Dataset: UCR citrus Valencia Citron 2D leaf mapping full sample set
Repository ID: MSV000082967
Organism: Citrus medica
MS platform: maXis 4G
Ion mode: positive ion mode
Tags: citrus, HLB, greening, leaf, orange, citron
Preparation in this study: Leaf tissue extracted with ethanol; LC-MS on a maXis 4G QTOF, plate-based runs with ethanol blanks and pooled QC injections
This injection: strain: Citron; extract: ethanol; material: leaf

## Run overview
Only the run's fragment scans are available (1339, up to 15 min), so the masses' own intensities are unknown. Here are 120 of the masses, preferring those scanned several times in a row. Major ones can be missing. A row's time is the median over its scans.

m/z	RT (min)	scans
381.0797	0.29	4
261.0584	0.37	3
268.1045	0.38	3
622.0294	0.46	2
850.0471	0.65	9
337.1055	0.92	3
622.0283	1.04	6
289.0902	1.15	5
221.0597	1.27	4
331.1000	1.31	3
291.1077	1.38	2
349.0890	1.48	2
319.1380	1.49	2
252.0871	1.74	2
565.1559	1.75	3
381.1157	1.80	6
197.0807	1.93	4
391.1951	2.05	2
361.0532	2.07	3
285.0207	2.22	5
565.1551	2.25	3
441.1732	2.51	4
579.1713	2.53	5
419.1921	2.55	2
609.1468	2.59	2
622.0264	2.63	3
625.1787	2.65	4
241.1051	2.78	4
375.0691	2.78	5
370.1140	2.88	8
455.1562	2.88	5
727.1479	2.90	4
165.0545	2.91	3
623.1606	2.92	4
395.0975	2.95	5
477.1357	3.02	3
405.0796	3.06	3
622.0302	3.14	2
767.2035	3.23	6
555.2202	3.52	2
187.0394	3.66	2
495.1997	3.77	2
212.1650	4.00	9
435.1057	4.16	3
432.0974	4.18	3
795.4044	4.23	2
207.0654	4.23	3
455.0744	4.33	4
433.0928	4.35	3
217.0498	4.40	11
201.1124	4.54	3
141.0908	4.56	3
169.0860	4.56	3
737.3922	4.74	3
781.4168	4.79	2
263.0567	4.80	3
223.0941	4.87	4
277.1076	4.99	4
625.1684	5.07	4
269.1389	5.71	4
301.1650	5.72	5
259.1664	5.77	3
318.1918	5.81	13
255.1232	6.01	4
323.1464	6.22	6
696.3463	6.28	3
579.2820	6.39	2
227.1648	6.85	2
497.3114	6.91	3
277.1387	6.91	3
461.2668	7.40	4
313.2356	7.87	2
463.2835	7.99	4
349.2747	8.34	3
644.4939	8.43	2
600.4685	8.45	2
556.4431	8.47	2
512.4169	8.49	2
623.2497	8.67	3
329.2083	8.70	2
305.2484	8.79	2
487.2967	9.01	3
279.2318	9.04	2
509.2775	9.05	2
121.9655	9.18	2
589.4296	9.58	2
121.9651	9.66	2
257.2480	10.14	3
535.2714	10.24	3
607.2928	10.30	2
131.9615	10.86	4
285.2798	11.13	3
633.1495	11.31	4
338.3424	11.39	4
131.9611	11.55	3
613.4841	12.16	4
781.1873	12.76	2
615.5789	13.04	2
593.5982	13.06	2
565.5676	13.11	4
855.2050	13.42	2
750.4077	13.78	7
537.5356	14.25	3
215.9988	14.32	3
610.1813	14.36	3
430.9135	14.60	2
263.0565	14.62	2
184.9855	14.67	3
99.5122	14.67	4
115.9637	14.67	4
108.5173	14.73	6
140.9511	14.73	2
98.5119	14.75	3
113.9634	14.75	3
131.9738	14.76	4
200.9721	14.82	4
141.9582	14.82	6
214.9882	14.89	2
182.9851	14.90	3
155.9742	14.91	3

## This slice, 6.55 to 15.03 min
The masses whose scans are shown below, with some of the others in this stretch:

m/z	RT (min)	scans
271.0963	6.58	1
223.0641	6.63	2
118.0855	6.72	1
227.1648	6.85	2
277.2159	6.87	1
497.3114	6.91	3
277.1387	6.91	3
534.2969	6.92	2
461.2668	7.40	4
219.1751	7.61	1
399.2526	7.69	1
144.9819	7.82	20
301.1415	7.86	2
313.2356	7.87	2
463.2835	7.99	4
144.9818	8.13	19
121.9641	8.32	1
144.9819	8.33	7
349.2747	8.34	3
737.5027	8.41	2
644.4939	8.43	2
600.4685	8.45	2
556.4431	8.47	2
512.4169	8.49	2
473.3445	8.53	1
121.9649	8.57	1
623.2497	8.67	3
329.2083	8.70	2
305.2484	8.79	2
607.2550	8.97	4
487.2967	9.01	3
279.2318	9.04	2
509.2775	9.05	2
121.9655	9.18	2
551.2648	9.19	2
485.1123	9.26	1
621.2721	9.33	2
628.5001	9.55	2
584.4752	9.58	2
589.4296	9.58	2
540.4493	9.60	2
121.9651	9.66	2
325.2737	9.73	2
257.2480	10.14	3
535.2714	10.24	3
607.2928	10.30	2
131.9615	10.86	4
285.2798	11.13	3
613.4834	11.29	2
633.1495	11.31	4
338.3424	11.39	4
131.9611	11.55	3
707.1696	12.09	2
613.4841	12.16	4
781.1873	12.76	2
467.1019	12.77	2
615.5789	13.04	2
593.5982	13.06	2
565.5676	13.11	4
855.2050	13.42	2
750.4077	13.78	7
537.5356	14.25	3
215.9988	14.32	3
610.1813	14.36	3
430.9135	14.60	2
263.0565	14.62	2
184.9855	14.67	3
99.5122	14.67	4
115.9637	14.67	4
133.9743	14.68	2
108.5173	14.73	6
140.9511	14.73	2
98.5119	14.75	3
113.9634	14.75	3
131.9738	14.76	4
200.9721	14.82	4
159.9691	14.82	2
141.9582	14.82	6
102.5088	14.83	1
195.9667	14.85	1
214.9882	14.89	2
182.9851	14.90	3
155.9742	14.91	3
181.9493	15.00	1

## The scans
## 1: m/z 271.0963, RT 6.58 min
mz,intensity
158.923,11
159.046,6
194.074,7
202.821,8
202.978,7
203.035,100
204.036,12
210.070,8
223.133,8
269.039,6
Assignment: Ion formula C16H15O4+; adduct and structure open. A better scan would help confirm this.

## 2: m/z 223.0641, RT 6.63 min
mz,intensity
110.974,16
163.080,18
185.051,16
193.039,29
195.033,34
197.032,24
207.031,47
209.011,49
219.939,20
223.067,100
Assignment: Reads as siloxane background ion. A better scan would help confirm this.

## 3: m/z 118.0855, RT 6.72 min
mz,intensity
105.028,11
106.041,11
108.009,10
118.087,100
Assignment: Tentative composition C5H12NO2+.

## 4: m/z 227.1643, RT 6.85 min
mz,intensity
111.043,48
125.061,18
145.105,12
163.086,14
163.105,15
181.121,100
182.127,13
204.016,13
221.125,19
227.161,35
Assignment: Ion C13H23O3+, likely [M+H]+ of C13H22O3; structure open.
Possible structures for C13H22O3 [M+H]+ (probability):
- ethyl 6-(2-oxocyclopentyl)hexanoate, CCOC(=O)CCCCCC1CCCC1=O: 0.06
- 2-ethoxy-6-hexyl-2H-pyran-5-one, CCCCCCC1OC(OCC)C=CC1=O: 0.04
- other: 0.90
Fragment ions:
- m/z 227.161 precursor
- m/z 181.121 C11H17O2+
- m/z 125.061 C7H9O2+
- m/z 111.043 C6H7O2+

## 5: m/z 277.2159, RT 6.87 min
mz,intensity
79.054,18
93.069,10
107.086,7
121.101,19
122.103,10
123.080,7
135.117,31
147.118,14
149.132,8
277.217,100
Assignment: Ion formula C18H29O2+; adduct and structure open.

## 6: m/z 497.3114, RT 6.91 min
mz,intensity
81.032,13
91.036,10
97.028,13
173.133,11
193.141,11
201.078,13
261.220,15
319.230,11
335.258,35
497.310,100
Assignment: Tentative composition C27H45O8+.

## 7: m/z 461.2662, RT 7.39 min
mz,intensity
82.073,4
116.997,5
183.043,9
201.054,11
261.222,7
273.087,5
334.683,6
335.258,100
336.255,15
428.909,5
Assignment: Tentative composition C23H42O7P+. Class: Glycerophospholipids.
Fragment ions:
- m/z 335.258 C21H35O3+
- m/z 273.087 C12H18O5P+
- m/z 261.222 C18H29O+
- m/z 201.054 C12H9O3+
- m/z 183.043 C12H7O2+

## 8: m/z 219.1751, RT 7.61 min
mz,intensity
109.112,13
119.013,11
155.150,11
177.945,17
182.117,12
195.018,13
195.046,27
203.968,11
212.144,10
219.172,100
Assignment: Tentative composition C15H23O+. A better scan would help confirm this. Some main peaks are unassigned, so the spectrum may be mixed.

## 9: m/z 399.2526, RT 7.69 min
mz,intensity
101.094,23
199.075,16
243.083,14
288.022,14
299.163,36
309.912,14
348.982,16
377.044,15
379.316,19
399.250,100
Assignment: [M+H]+ of C18H39O7P; best candidate, uncertain: Tri(butoxyethyl)phosphate, CCCCOCCOP(=O)(OCCOCCCC)OCCOCCCC. Some main peaks are unassigned, so the spectrum may be mixed.

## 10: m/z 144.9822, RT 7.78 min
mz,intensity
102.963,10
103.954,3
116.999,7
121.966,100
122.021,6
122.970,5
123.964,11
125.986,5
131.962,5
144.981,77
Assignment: Reads as inorganic or metal-containing ion.

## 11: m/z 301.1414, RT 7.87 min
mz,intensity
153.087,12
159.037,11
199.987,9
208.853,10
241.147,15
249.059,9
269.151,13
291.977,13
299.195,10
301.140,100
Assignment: Tentative composition C16H22NaO4+. A better scan would help confirm this.

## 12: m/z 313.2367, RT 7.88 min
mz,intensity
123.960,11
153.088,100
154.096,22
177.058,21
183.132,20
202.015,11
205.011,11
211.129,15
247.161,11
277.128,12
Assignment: Tentative composition C18H33O4+. A better scan would help confirm this. Some main peaks are unassigned, so the spectrum may be mixed.

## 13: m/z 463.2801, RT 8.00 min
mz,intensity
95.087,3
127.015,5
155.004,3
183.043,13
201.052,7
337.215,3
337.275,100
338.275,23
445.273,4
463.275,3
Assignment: Tentatively CCCCCC=CCC=CCCCCCCCC(=O)OCC(O)COP(=O)(O)OCC or a related isomer (C23H43O7P, [M+H]+). Class: Glycerophospholipids.
Possible structures for C23H43O7P [M+H]+ (probability):
- CCCCCC=CCC=CCCCCCCCC(=O)OCC(O)COP(=O)(O)OCC: 0.41
- CCCCCC=CCC=CCCCCCCCC(=O)OC(CO)COP(=O)(O)OCC (in silico): 0.05
- other: 0.54
Fragment ions:
- m/z 463.275 precursor
- m/z 445.273 C23H42O6P+
- m/z 337.275 C21H37O3+
- m/z 201.052 C5H14O6P+
- m/z 127.015 C2H8O4P+

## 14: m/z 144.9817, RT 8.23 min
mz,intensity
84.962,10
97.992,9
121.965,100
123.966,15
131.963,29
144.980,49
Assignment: Reads as inorganic or metal-containing ion.

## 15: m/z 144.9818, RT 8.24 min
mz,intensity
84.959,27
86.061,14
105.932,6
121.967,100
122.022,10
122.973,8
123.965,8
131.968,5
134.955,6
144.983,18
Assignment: Reads as inorganic or metal-containing ion.

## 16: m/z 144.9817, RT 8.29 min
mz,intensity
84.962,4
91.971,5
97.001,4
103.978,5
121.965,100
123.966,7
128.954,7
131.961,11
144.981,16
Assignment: Reads as inorganic or metal-containing ion.

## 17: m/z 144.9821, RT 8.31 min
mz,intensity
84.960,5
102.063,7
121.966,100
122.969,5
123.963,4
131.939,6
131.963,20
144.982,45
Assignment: Reads as inorganic or metal-containing ion.

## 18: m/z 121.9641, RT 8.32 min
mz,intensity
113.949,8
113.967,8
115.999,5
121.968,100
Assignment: Reads as inorganic or metal-containing ion. A better scan would help confirm this.

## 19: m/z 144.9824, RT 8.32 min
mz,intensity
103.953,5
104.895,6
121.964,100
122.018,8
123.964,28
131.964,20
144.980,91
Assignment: Reads as inorganic or metal-containing ion.

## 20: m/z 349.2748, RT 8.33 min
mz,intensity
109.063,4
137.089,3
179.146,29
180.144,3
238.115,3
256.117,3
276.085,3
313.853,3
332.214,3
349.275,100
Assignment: Ion formula C22H37O3+; adduct and structure open. A better scan would help confirm this.

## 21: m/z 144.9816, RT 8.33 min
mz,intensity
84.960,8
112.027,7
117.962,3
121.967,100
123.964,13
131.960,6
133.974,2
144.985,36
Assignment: Reads as inorganic or metal-containing ion.

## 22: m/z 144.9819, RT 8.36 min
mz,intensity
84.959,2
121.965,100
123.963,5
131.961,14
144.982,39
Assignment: Reads as inorganic or metal-containing ion.

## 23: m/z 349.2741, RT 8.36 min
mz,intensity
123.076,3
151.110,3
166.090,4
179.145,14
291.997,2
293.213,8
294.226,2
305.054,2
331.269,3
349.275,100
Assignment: Tentative composition C22H37O3+.

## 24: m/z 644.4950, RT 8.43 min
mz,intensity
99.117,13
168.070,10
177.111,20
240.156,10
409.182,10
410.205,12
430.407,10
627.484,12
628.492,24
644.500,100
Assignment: No annotation.

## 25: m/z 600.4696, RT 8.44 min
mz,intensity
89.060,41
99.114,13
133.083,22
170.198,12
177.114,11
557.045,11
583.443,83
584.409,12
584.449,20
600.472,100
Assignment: Tentatively Polidocanol, CCCCCCCCCCCCOCCOCCOCCOCCOCCOCCOCCOCCOCCO or a related isomer (C30H62O10, [M+NH4]+).

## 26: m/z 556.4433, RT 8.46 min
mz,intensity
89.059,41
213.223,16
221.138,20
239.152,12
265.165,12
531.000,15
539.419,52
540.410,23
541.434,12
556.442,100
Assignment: Tentative composition C28H62NO9+.

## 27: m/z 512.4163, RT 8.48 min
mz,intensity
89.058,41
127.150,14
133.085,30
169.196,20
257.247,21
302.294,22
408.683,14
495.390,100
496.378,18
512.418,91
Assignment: Tentative composition C26H58NO8+.

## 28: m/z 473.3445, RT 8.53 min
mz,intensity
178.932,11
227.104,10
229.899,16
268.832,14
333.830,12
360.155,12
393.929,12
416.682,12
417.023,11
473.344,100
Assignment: Ion formula C24H50NaO7+; adduct and structure open. This ion alone may not settle the call.

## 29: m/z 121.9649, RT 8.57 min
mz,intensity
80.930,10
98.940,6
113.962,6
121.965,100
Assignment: Reads as inorganic or metal-containing ion. A better scan would help confirm this.

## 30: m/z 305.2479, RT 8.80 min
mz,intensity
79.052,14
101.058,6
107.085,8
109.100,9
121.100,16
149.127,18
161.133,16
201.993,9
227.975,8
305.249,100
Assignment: Ion formula C20H33O2+; adduct and structure open.

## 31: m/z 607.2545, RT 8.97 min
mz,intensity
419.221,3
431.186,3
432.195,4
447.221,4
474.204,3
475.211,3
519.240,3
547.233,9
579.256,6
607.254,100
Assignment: Tentative composition C35H35N4O6+.
Fragment ions:
- m/z 607.254 precursor
- m/z 579.256 C34H35N4O5+
- m/z 547.233 C33H31N4O4+
- m/z 519.240 C32H31N4O3+
- m/z 475.211 C30H27N4O2+
- m/z 432.195 C30H26NO2+

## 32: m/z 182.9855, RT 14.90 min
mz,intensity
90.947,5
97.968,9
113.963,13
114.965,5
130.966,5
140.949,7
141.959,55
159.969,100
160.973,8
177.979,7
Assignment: Reads as inorganic or metal-containing ion.

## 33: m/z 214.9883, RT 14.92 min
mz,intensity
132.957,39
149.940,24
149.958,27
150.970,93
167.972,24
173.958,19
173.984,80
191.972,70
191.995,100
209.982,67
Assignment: Reads as inorganic or metal-containing ion.

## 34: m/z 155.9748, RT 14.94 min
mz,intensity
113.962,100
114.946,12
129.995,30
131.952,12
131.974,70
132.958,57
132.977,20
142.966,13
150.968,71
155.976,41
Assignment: Probably not a sample metabolite as such: iron adduct ion, FeC4H6NO2+.

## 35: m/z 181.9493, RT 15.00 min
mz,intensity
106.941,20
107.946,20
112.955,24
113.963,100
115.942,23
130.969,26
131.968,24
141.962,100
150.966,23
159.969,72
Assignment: Reads as inorganic or metal-containing ion. A better scan would help confirm this.

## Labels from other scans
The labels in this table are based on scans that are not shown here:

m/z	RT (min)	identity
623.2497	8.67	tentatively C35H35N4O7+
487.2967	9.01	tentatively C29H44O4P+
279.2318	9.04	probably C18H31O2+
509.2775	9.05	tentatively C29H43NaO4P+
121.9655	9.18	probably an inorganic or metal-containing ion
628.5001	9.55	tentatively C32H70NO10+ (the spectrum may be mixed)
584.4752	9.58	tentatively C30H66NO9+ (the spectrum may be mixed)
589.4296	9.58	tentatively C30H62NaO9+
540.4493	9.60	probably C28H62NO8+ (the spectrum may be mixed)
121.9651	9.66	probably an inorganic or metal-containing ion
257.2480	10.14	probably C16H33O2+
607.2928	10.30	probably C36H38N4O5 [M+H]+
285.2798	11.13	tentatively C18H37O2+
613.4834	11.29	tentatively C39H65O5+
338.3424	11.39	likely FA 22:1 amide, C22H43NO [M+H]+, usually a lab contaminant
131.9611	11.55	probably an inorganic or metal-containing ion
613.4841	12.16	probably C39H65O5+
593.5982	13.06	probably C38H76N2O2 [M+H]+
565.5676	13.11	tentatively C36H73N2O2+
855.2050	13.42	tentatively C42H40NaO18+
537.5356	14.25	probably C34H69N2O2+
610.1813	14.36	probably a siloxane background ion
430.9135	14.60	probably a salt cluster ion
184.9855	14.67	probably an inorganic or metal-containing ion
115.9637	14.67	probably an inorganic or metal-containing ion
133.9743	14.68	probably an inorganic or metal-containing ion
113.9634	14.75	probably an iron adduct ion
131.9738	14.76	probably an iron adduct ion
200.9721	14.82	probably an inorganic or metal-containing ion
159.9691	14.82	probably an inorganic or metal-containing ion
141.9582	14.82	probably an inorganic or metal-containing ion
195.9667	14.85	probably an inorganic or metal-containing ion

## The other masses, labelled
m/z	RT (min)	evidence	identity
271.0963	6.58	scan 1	probably C16H15O4+
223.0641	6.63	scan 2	probably a siloxane background ion
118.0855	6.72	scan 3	tentatively C5H12NO2+
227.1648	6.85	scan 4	probably C13H22O3 [M+H]+
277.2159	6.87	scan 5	probably C18H29O2+
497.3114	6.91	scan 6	tentatively C27H45O8+
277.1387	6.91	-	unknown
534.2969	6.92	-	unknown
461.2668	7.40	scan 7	tentatively C23H42O7P+
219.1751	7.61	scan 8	tentatively C15H23O+ (the spectrum may be mixed)
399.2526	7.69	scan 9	tentatively Tri(butoxyethyl)phosphate, C18H39O7P [M+H]+ (the spectrum may be mixed), usually a lab contaminant
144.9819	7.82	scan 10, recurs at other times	probably an inorganic or metal-containing ion (perhaps background, or a peak's tail)
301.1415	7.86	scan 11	tentatively C16H22NaO4+
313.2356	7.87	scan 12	tentatively C18H33O4+ (the spectrum may be mixed)
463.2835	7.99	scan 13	tentatively CCCCCC=CCC=CCCCCCCCC(=O)OCC(O)COP(=O)(O)OCC or an isomer, C23H43O7P [M+H]+
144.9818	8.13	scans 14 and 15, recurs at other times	probably an inorganic or metal-containing ion (perhaps background, or a peak's tail)
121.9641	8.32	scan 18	probably an inorganic or metal-containing ion
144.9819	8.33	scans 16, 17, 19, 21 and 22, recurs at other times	probably an inorganic or metal-containing ion (perhaps background, or a peak's tail)
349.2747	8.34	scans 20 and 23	probably C22H37O3+
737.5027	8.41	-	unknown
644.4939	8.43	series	probably an ethoxylated polymer, in a series 44.026 Da apart in neutral mass
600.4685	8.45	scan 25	tentatively Polidocanol or an isomer, C30H62O10 [M+NH4]+, usually a lab contaminant
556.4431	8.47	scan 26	tentatively C28H62NO9+, in a PEG-type series, so probably a contaminant
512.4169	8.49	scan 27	tentatively C26H58NO8+, in a PEG-type series, so probably a contaminant
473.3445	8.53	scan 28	probably C24H50NaO7+
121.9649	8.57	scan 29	probably an inorganic or metal-containing ion
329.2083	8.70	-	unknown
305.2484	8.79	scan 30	probably C20H33O2+
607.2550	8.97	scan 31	tentatively C35H35N4O6+
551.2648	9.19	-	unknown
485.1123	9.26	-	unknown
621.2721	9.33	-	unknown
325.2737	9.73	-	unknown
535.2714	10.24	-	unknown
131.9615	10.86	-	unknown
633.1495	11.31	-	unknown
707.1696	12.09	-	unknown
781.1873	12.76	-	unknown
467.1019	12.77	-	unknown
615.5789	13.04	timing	probably [M+Na]+ of the molecule that gives 593.5982 (C38H76N2O2)
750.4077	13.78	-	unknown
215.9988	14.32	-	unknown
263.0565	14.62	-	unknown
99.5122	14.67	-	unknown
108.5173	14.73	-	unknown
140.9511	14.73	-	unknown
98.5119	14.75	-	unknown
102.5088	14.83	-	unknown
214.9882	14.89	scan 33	probably an inorganic or metal-containing ion
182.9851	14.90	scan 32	probably an inorganic or metal-containing ion
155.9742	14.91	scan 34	probably an iron adduct ion
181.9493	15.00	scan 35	probably an inorganic or metal-containing ion

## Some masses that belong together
- At 13.06 min, 2 masses probably come from one molecule, C38H76N2O2: 593.5982 [M+H]+ and 615.5789 [M+Na]+.